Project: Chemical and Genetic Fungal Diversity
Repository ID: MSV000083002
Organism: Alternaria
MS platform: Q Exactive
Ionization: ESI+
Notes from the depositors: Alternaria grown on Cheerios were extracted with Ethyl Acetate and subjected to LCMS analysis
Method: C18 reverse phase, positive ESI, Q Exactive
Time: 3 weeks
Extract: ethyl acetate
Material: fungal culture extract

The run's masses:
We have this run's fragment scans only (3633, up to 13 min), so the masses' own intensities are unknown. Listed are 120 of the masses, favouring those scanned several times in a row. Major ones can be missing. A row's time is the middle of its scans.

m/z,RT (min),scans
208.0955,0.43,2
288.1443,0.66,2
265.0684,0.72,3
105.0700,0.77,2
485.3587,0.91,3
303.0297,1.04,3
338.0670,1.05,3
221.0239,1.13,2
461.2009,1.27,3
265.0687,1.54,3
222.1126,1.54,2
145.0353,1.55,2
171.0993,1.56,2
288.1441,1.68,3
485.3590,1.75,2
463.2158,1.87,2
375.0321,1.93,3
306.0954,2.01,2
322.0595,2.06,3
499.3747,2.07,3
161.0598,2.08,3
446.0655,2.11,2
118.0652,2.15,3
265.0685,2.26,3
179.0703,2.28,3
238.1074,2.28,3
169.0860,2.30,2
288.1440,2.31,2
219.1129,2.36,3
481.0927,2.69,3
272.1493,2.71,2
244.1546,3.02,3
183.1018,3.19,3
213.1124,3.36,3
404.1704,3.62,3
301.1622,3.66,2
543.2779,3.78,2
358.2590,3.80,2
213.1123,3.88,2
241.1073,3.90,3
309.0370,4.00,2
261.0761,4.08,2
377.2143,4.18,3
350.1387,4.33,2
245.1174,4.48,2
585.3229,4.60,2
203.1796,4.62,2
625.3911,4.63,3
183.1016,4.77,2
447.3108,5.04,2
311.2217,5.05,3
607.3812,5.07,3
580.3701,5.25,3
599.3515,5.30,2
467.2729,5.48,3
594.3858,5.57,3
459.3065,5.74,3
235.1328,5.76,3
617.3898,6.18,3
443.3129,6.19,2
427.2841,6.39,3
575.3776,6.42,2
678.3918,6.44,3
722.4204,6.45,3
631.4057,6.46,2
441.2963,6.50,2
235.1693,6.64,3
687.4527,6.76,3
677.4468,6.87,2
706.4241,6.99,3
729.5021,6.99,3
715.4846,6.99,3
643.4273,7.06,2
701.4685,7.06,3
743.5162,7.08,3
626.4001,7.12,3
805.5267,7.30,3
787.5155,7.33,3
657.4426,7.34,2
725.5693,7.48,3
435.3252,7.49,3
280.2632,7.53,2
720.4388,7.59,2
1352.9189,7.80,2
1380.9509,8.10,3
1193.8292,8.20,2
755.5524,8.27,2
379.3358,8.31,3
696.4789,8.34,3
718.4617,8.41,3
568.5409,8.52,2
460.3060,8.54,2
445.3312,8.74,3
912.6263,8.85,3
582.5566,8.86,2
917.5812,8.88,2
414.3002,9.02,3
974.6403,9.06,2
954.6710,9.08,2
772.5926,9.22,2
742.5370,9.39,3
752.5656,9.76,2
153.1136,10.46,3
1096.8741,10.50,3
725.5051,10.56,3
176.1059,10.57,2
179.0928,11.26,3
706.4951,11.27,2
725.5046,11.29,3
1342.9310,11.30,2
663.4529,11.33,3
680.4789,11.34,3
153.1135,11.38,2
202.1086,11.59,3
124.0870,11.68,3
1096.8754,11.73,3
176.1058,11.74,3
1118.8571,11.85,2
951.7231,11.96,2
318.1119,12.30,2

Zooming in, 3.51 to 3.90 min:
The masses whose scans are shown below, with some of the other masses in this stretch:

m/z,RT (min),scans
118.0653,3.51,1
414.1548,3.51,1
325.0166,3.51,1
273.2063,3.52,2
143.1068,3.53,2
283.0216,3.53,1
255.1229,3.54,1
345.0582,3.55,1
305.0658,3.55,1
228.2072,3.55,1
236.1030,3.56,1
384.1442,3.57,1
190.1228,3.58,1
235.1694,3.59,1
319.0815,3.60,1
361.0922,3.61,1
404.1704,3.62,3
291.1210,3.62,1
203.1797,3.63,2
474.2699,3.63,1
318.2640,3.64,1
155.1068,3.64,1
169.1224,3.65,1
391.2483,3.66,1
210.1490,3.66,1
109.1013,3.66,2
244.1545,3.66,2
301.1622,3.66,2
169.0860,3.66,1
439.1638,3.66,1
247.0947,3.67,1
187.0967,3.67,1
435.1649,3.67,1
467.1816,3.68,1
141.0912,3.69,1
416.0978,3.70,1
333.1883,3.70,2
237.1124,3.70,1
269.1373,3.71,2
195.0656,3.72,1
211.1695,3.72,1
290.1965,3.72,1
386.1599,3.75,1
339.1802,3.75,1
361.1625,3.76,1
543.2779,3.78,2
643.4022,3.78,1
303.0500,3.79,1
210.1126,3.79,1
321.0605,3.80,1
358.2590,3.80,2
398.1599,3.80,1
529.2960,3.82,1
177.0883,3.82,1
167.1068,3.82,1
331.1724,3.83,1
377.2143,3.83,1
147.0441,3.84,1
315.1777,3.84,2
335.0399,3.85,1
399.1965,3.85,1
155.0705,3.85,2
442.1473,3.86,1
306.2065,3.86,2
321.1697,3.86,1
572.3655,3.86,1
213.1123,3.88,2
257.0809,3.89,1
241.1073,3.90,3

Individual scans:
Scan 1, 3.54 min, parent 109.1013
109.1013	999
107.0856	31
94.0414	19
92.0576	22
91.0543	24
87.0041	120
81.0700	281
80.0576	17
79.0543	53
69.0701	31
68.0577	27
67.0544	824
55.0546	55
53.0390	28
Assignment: Composition C8H13+; not identified further. Confidence 1.00.
Peak formulas, by exact mass: 55.0546 C4H7+ | 67.0544 C5H7+ | 79.0543 C6H7+ | 81.0700 C6H9+ | 109.1013 C8H13+ precursor

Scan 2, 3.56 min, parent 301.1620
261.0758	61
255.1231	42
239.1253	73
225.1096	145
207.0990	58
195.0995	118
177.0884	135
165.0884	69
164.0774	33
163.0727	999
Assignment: Ion C11H21N6O4+, likely [M+H]+ of C11H20N6O4; structure open. Confidence 0.94.
Peak formulas, by exact mass: 163.0727 C6H7N6+ | 165.0884 C6H9N6+ | 195.0995 C7H11N6O+ | 207.0990 C8H11N6O+ | 225.1096 C8H13N6O2+ | 239.1253 C9H15N6O2+
Candidates, with the chance of each: COCNc1nc(N(CO)COC)nc(N(CO)COC)n1 as [M+H-H2O]+: 18% | COCNc1nc(NC(C)=O)nc(N(COC)COC)n1 as [M+H]+: 7% | COCN(CO)c1nc(NCO)nc(N(COC)COC)n1 as [M+H-H2O]+: 6% | COCNc1nc(N(C)COC)nc(N(C=O)COC)n1 as [M+H]+: 4% | none of these: 65%

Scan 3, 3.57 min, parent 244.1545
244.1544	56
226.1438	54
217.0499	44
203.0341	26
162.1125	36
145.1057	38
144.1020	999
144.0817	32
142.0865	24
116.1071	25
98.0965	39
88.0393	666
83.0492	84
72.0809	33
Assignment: Composition C12H22NO4+; not identified further. Confidence 1.00. Likely class: Carboxylic acids and derivatives.
Peak formulas, by exact mass: 83.0492 C5H7O+ | 88.0393 C3H6NO2+ | 144.1020 C7H14NO2+ | 226.1438 C12H20NO3+ | 244.1544 C12H22NO4+ precursor

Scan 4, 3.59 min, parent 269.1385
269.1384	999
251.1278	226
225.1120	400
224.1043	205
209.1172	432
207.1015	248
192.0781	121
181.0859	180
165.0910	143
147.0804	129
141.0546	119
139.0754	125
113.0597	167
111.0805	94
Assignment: Composition C14H21O5+; not identified further. Confidence 1.00.
Peak formulas, by exact mass: 111.0805 C7H11O+ | 113.0597 C6H9O2+ | 139.0754 C8H11O2+ | 141.0546 C7H9O3+ | 147.0804 C10H11O+ | 165.0910 C10H13O2+ | 181.0859 C10H13O3+ | 192.0781 C11H12O3+• | 207.1015 C12H15O3+ | 209.1172 C12H17O3+ | 224.1043 C12H16O4+• | 225.1120 C12H17O4+ | 251.1278 C14H19O4+ | 269.1384 C14H21O5+ precursor

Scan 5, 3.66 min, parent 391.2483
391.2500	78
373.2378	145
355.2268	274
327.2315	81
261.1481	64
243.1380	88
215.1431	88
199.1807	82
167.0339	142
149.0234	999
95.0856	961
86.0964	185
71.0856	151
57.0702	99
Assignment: Losses from the precursor: H2O to 373.2378, 2 H2O to 355.2268. Small ions: 95.0856 C7H11+, 86.0964 C5H12N+, 71.0856 C5H11+, 57.0702 C4H9+.

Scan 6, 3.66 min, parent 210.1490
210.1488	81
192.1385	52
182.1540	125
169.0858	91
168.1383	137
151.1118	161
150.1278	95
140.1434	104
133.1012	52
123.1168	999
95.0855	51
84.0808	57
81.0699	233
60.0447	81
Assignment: Composition C12H20NO2+; not identified further. Confidence 0.98.
Peak formulas, by exact mass: 60.0447 C2H6NO+ | 81.0699 C6H9+ | 84.0808 C5H10N+ | 95.0855 C7H11+ | 123.1168 C9H15+ | 133.1012 C10H13+ | 140.1434 C9H18N+ | 150.1278 C10H16N+ | 151.1118 C10H15O+ | 168.1383 C10H18NO+ | 182.1540 C11H20NO+ | 192.1385 C12H18NO+ | 210.1488 C12H20NO2+ precursor

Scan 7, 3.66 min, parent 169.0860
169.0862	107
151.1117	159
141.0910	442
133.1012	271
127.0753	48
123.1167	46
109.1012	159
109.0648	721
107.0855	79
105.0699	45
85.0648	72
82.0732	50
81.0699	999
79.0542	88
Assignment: Composition C9H13O3+; not identified further. Confidence 1.00.
Peak formulas, by exact mass: 79.0542 C6H7+ | 81.0699 C6H9+ | 85.0648 C5H9O+ | 105.0699 C8H9+ | 107.0855 C8H11+ | 109.0648 C7H9O+ | 127.0753 C7H11O2+ | 141.0910 C8H13O2+ | 169.0862 C9H13O3+ precursor

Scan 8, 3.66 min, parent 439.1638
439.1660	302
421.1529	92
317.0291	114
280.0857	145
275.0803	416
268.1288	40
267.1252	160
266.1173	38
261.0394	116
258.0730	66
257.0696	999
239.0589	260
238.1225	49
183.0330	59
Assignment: Formula candidates: C19H27N4O6S+ 0.28.

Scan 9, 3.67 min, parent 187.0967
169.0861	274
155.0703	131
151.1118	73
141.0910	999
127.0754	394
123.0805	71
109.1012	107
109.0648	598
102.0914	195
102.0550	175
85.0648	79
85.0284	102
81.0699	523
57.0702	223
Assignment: Ion C9H15O4+, likely [M+H]+ of C9H14O4; structure open. Confidence 0.85.
Peak formulas, by exact mass: 57.0702 C4H9+ | 81.0699 C6H9+ | 85.0284 C4H5O2+ | 85.0648 C5H9O+ | 109.0648 C7H9O+ | 109.1012 C8H13+ | 123.0805 C8H11O+ | 127.0754 C7H11O2+ | 141.0910 C8H13O2+ | 155.0703 C8H11O3+ | 169.0861 C9H13O3+

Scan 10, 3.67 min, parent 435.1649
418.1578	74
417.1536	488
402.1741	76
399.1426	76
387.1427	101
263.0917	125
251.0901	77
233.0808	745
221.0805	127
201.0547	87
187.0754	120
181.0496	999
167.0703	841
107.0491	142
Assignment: Ion C22H27O9+, likely [M+H]+ of C22H26O9; structure open. Confidence 1.00. Likely class: Furanoid lignans.
Peak formulas, by exact mass: 107.0491 C7H7O+ | 167.0703 C9H11O3+ | 181.0496 C9H9O4+ | 187.0754 C12H11O2+ | 201.0547 C12H9O3+ | 221.0805 C12H13O4+ | 233.0808 C13H13O4+ | 263.0917 C14H15O5+ | 387.1427 C21H23O7+ | 399.1426 C22H23O7+ | 417.1536 C22H25O8+
Candidates for C22H26O9 [M+H]+, with the chance of each: Ciwujiatone, COc1cc(C(=O)C2COC(c3cc(OC)c(O)c(OC)c3)C2CO)cc(OC)c1O: 45% | COc1cc(C2OCC3C2COC3(O)c2cc(OC)c(O)c(OC)c2)cc(OC)c1O (in silico): 3% | none of these: 52%

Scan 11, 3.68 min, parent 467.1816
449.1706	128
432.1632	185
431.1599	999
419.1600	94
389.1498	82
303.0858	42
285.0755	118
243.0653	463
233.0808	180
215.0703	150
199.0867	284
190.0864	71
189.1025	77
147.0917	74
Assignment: Ion C25H27N2O7+, likely [M+H]+ of C25H26N2O7; structure open. Confidence 0.78.
Peak formulas, by exact mass: 147.0917 C9H11N2+ | 189.1025 C11H13N2O+ | 190.0864 C11H12NO2+ | 199.0867 C12H11N2O+ | 215.0703 C13H11O3+ | 233.0808 C13H13O4+ | 243.0653 C14H11O4+ | 285.0755 C16H13O5+ | 303.0858 C16H15O6+ | 389.1498 C23H21N2O4+ | 419.1600 C24H23N2O5+ | 431.1599 C25H23N2O5+ | 449.1706 C25H25N2O6+

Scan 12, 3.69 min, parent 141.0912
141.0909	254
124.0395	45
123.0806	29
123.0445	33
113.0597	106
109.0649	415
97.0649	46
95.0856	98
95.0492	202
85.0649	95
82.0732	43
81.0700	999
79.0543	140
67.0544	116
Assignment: Composition C8H13O2+; not identified further. Confidence 1.00.
Peak formulas, by exact mass: 67.0544 C5H7+ | 79.0543 C6H7+ | 81.0700 C6H9+ | 85.0649 C5H9O+ | 95.0492 C6H7O+ | 95.0856 C7H11+ | 97.0649 C6H9O+ | 109.0649 C7H9O+ | 113.0597 C6H9O2+ | 141.0909 C8H13O2+ precursor

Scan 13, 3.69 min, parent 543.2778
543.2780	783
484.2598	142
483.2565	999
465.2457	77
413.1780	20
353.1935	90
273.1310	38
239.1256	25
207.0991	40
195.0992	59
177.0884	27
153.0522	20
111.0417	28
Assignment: Ion C25H44NaO11+, likely [M+Na]+ of C25H44O11; structure open. Confidence 0.99. Likely class: Prenol lipids.
Peak formulas, by exact mass: 195.0992 C9H16NaO3+ | 207.0991 C10H16NaO3+ | 353.1935 C17H30NaO6+ | 465.2457 C23H38NaO8+ | 483.2565 C23H40NaO9+ | 543.2780 C25H44NaO11+ precursor

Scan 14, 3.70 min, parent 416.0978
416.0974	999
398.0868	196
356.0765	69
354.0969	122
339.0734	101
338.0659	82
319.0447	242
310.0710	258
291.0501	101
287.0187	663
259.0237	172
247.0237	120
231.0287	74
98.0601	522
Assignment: Composition C20H18NO9+; not identified further. Confidence 0.97.
Peak formulas, by exact mass: 98.0601 C5H8NO+ | 231.0287 C12H7O5+ | 247.0237 C12H7O6+ | 259.0237 C13H7O6+ | 291.0501 C14H11O7+ | 310.0710 C17H12NO5+ | 319.0447 C15H11O8+ | 338.0659 C18H12NO6+ | 339.0734 C18H13NO6+• | 354.0969 C19H16NO6+ | 356.0765 C18H14NO7+ | 398.0868 C20H16NO8+ | 416.0974 C20H18NO9+ precursor

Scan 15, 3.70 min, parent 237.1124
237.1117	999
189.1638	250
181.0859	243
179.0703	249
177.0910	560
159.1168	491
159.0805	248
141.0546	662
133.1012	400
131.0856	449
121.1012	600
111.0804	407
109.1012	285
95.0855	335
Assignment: Composition C13H17O4+; not identified further. Confidence 1.00.
Peak formulas, by exact mass: 95.0855 C7H11+ | 109.1012 C8H13+ | 111.0804 C7H11O+ | 121.1012 C9H13+ | 131.0856 C10H11+ | 133.1012 C10H13+ | 141.0546 C7H9O3+ | 159.0805 C11H11O+ | 159.1168 C12H15+ | 177.0910 C11H13O2+ | 179.0703 C10H11O3+ | 181.0859 C10H13O3+ | 237.1117 C13H17O4+ precursor

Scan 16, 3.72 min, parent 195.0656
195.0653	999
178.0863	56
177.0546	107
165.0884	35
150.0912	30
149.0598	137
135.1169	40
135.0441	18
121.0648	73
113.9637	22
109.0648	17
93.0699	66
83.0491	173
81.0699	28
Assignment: Composition C10H11O4+; not identified further. Confidence 0.99.
Peak formulas, by exact mass: 81.0699 C6H9+ | 83.0491 C5H7O+ | 93.0699 C7H9+ | 109.0648 C7H9O+ | 121.0648 C8H9O+ | 135.0441 C8H7O2+ | 149.0598 C9H9O2+ | 177.0546 C10H9O3+ | 195.0653 C10H11O4+ precursor

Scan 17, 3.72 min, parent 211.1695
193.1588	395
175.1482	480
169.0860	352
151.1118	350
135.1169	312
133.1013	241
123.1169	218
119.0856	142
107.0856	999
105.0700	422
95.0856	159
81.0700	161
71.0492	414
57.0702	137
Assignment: Composition C13H23O2+; not identified further. Confidence 1.00.
Peak formulas, by exact mass: 57.0702 C4H9+ | 71.0492 C4H7O+ | 81.0700 C6H9+ | 95.0856 C7H11+ | 105.0700 C8H9+ | 107.0856 C8H11+ | 123.1169 C9H15+ | 133.1013 C10H13+ | 135.1169 C10H15+ | 151.1118 C10H15O+ | 175.1482 C13H19+ | 193.1588 C13H21O+

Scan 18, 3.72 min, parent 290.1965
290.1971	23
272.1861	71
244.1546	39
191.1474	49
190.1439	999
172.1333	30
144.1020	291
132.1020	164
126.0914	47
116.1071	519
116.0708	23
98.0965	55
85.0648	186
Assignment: Ion C14H28NO5+, likely [M+H]+ of C14H27NO5; structure open. Confidence 0.98. Likely class: Carboxylic acids and derivatives.
Peak formulas, by exact mass: 85.0648 C5H9O+ | 98.0965 C6H12N+ | 116.1071 C6H14NO+ | 126.0914 C7H12NO+ | 132.1020 C6H14NO2+ | 144.1020 C7H14NO2+ | 190.1439 C9H20NO3+ | 272.1861 C14H26NO4+ | 290.1971 C14H28NO5+ precursor

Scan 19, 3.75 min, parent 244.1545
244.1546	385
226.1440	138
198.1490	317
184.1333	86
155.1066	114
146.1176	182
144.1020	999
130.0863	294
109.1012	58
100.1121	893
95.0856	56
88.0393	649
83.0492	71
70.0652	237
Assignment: Composition C12H22NO4+; not identified further. Confidence 0.99. Likely class: Carboxylic acids and derivatives.
Peak formulas, by exact mass: 70.0652 C4H8N+ | 83.0492 C5H7O+ | 88.0393 C3H6NO2+ | 95.0856 C7H11+ | 100.1121 C6H14N+ | 109.1012 C8H13+ | 130.0863 C6H12NO2+ | 144.1020 C7H14NO2+ | 146.1176 C7H16NO2+ | 155.1066 C9H15O2+ | 184.1333 C10H18NO2+ | 198.1490 C11H20NO2+ | 226.1440 C12H20NO3+ | 244.1546 C12H22NO4+ precursor

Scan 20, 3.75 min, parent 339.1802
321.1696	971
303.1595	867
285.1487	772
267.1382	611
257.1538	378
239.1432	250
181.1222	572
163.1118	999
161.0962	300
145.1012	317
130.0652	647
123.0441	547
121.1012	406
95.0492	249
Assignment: Composition C18H27O6+; not identified further. Confidence 0.99.
Peak formulas, by exact mass: 95.0492 C6H7O+ | 121.1012 C9H13+ | 123.0441 C7H7O2+ | 145.1012 C11H13+ | 161.0962 C11H13O+ | 163.1118 C11H15O+ | 181.1222 C11H17O2+ | 239.1432 C17H19O+ | 257.1538 C17H21O2+ | 267.1382 C18H19O2+ | 285.1487 C18H21O3+ | 303.1595 C18H23O4+ | 321.1696 C18H25O5+

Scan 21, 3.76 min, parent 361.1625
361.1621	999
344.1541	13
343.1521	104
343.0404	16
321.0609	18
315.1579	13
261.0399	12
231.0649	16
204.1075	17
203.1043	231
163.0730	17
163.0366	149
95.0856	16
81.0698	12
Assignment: Ion C18H26NaO6+, likely [M+Na]+ of C18H26O6; structure open. Confidence 0.94.
Peak formulas, by exact mass: 81.0698 C6H9+ | 95.0856 C7H11+ | 163.0366 C7H8NaO3+ | 163.0730 C8H12NaO2+ | 203.1043 C11H16NaO2+ | 315.1579 C17H24NaO4+ | 343.1521 C18H24NaO5+ | 361.1621 C18H26NaO6+ precursor

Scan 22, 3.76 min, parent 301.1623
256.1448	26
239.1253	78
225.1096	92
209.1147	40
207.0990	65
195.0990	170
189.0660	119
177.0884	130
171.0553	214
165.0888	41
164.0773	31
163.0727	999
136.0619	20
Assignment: Ion C11H21N6O4+, likely [M+H]+ of C11H20N6O4; structure open. Confidence 0.93.
Peak formulas, by exact mass: 163.0727 C6H7N6+ | 165.0888 C6H9N6+ | 195.0990 C7H11N6O+ | 207.0990 C8H11N6O+ | 209.1147 C8H13N6O+ | 225.1096 C8H13N6O2+ | 239.1253 C9H15N6O2+
Candidates, with the chance of each: COCNc1nc(N(CO)COC)nc(N(CO)COC)n1 as [M+H-H2O]+: 18% | COCNc1nc(NC(C)=O)nc(N(COC)COC)n1 as [M+H]+: 7% | COCN(CO)c1nc(NCO)nc(N(COC)COC)n1 as [M+H-H2O]+: 6% | COCNc1nc(N(C)COC)nc(N(C=O)COC)n1 as [M+H]+: 4% | none of these: 65%

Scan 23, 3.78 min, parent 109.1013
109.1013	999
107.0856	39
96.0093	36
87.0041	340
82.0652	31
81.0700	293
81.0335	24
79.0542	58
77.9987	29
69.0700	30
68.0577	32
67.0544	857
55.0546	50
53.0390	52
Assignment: Composition C8H13+; not identified further. Confidence 1.00.
Peak formulas, by exact mass: 53.0390 C4H5+ | 55.0546 C4H7+ | 67.0544 C5H7+ | 79.0542 C6H7+ | 81.0700 C6H9+ | 109.1013 C8H13+ precursor

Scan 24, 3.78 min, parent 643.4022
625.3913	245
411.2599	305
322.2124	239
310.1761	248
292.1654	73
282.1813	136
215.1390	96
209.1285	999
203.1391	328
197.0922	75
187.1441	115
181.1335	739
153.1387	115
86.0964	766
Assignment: Ion C30H55N6O9+, likely [M+H]+ of C30H54N6O9; structure open. Confidence 0.78.
Peak formulas, by exact mass: 86.0964 C5H12N+ | 153.1387 C9H17N2+ | 181.1335 C10H17N2O+ | 187.1441 C9H19N2O2+ | 197.0922 C9H13N2O3+ | 203.1391 C9H19N2O3+ | 209.1285 C11H17N2O2+ | 215.1390 C10H19N2O3+ | 282.1813 C14H24N3O3+ | 292.1654 C15H22N3O3+ | 310.1761 C15H24N3O4+ | 322.2124 C17H28N3O3+ | 625.3913 C30H53N6O8+

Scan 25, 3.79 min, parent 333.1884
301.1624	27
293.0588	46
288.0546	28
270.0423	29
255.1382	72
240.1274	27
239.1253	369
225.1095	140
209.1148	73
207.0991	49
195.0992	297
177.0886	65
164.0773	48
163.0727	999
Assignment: Ion C12H25N6O5+, likely [M+H]+ of C12H24N6O5; structure open. Confidence 0.94.
Peak formulas, by exact mass: 163.0727 C6H7N6+ | 177.0886 C7H9N6+ | 239.1253 C9H15N6O2+
Candidates for C12H24N6O5 [M+H]+, with the chance of each: COCN(COC)c1nc(NCO)nc(N(COC)COC)n1: 47% | COCNc1nc(N(CO)COC)nc(N(COC)COC)n1: 30% | none of these: 23%

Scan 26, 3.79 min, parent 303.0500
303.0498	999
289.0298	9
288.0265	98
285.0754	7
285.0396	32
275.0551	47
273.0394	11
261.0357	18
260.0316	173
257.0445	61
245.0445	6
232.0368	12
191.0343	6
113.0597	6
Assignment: Composition C15H11O7+; not identified further. Confidence 1.00.
Peak formulas, by exact mass: 257.0445 C14H9O5+ | 260.0316 C13H8O6+• | 273.0394 C14H9O6+ | 275.0551 C14H11O6+ | 285.0396 C15H9O6+ | 288.0265 C14H8O7+• | 303.0498 C15H11O7+ precursor

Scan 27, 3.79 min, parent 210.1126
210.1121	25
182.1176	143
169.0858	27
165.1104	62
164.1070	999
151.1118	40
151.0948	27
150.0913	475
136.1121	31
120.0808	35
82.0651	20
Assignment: Composition C11H16NO3+; not identified further. Confidence 1.00.
Peak formulas, by exact mass: 150.0913 C9H12NO+ | 151.1118 C10H15O+ | 164.1070 C10H14NO+ | 182.1176 C10H16NO2+ | 210.1121 C11H16NO3+ precursor

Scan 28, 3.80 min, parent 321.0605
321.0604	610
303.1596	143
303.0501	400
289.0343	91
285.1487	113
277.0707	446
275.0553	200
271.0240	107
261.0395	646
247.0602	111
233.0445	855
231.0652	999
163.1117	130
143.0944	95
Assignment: Tentatively alternarian acid, COc1cc(O)c(C(=O)O)c(-c2c(C)cc(C(=O)O)oc2=O)c1 or a related isomer (C15H12O8, [M+H]+). Confidence 0.51.
Peak formulas, by exact mass: 231.0652 C13H11O4+ | 233.0445 C12H9O5+ | 247.0602 C13H11O5+ | 261.0395 C13H9O6+ | 275.0553 C14H11O6+ | 277.0707 C14H13O6+ | 289.0343 C14H9O7+ | 303.0501 C15H11O7+ | 321.0604 C15H13O8+ precursor
Candidates for C15H12O8 [M+H]+, with the chance of each: alternarian acid, COc1cc(O)c(C(=O)O)c(-c2c(C)cc(C(=O)O)oc2=O)c1: 9% | Alternatain B, COc1cc(O)c(C(=O)O)c(-c2cc(=O)oc(C(=O)O)c2C)c1: 5% | none of these: 86%

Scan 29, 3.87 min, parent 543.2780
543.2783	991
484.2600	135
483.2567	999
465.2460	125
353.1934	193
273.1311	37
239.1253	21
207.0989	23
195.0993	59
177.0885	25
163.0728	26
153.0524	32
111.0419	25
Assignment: Ion C25H44NaO11+, likely [M+Na]+ of C25H44O11; structure open. Confidence 0.99. Likely class: Prenol lipids.
Peak formulas, by exact mass: 195.0993 C9H16NaO3+ | 353.1934 C17H30NaO6+ | 465.2460 C23H38NaO8+ | 483.2567 C23H40NaO9+ | 543.2783 C25H44NaO11+ precursor

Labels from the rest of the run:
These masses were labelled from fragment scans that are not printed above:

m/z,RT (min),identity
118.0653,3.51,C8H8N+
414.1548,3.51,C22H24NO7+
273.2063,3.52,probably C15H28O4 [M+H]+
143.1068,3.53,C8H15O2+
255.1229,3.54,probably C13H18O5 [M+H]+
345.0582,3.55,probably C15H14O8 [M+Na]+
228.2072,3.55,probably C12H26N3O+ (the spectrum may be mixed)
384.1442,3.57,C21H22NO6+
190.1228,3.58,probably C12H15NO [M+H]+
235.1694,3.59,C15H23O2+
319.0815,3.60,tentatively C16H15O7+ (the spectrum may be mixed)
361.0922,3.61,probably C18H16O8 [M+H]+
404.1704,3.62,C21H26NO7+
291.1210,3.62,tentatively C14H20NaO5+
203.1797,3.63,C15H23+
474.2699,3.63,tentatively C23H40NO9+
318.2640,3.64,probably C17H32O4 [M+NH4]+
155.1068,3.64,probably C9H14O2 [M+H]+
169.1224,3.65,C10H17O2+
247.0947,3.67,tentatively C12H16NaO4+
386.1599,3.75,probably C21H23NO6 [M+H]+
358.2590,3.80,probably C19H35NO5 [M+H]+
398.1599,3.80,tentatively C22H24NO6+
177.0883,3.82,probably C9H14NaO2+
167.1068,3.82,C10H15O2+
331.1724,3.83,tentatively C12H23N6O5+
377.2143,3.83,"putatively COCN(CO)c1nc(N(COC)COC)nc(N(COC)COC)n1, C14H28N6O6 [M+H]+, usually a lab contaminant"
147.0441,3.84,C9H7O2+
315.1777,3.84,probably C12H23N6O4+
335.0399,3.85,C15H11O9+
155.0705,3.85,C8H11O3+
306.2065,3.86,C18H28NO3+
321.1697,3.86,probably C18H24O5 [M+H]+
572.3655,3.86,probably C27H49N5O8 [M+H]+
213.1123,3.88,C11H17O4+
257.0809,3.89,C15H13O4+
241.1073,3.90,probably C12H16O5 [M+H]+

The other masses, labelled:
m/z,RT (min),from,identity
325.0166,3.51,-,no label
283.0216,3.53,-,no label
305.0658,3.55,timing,probably [M+H-H2O]+ of the molecule that gives 345.0582 (C15H14O8)
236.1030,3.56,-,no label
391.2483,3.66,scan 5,no label
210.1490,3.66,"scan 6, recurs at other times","C12H20NO2+ (perhaps background, or a peak's tail)"
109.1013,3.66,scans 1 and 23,C8H13+
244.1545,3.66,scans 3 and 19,C12H22NO4+
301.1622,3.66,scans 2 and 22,probably C11H20N6O4 [M+H]+
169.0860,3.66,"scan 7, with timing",probably [M+H-H2O]+ of the molecule that gives 187.0967 (C9H14O4)
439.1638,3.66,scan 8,no label
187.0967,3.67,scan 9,probably C9H14O4 [M+H]+
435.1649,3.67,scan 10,probably C22H26O9 [M+H]+
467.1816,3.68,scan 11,probably C25H26N2O7 [M+H]+
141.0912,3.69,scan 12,C8H13O2+
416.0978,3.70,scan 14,C20H18NO9+
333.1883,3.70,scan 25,probably C12H24N6O5 [M+H]+
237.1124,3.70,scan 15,C13H17O4+
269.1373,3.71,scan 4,C14H21O5+
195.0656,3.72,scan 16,C10H11O4+
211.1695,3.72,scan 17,C13H23O2+
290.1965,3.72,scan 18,probably C14H27NO5 [M+H]+
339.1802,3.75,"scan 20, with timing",probably [M+H]+ of the molecule that gives 361.1625 (C18H26O6)
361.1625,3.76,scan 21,probably C18H26O6 [M+Na]+
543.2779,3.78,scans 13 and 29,probably C25H44O11 [M+Na]+
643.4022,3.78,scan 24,probably C30H54N6O9 [M+H]+
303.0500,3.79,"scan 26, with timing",probably [M+H-H2O]+ of the molecule that gives 321.0605 (tentatively alternarian acid or an isomer)
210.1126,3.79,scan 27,C11H16NO3+
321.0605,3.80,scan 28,"tentatively alternarian acid or an isomer, C15H12O8 [M+H]+"
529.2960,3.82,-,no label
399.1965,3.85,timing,"probably [M+Na]+ of the molecule that gives 377.2143 (putatively COCN(CO)c1nc(N(COC)COC)nc(N(COC)COC)n1), usually a lab contaminant"
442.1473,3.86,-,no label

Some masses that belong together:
- At 3.55 min, 2 masses probably come from one molecule, C15H14O8: 345.0582 [M+Na]+ and 305.0658 [M+H-H2O]+.
- At 3.67 min, 2 masses probably come from one molecule, C9H14O4: 187.0967 [M+H]+ and 169.0860 [M+H-H2O]+.
- At 3.76 min, 2 masses probably come from one molecule, C18H26O6: 361.1625 [M+Na]+ and 339.1802 [M+H]+.
- At 3.80 min, 2 masses probably come from one molecule, tentatively alternarian acid or an isomer (C15H12O8): 321.0605 [M+H]+ and 303.0500 [M+H-H2O]+.
- At 3.83 min, 2 masses probably come from one molecule, putatively COCN(CO)c1nc(N(COC)COC)nc(N(COC)COC)n1 (C14H28N6O6), usually a lab contaminant: 377.2143 [M+H]+ and 399.1965 [M+Na]+.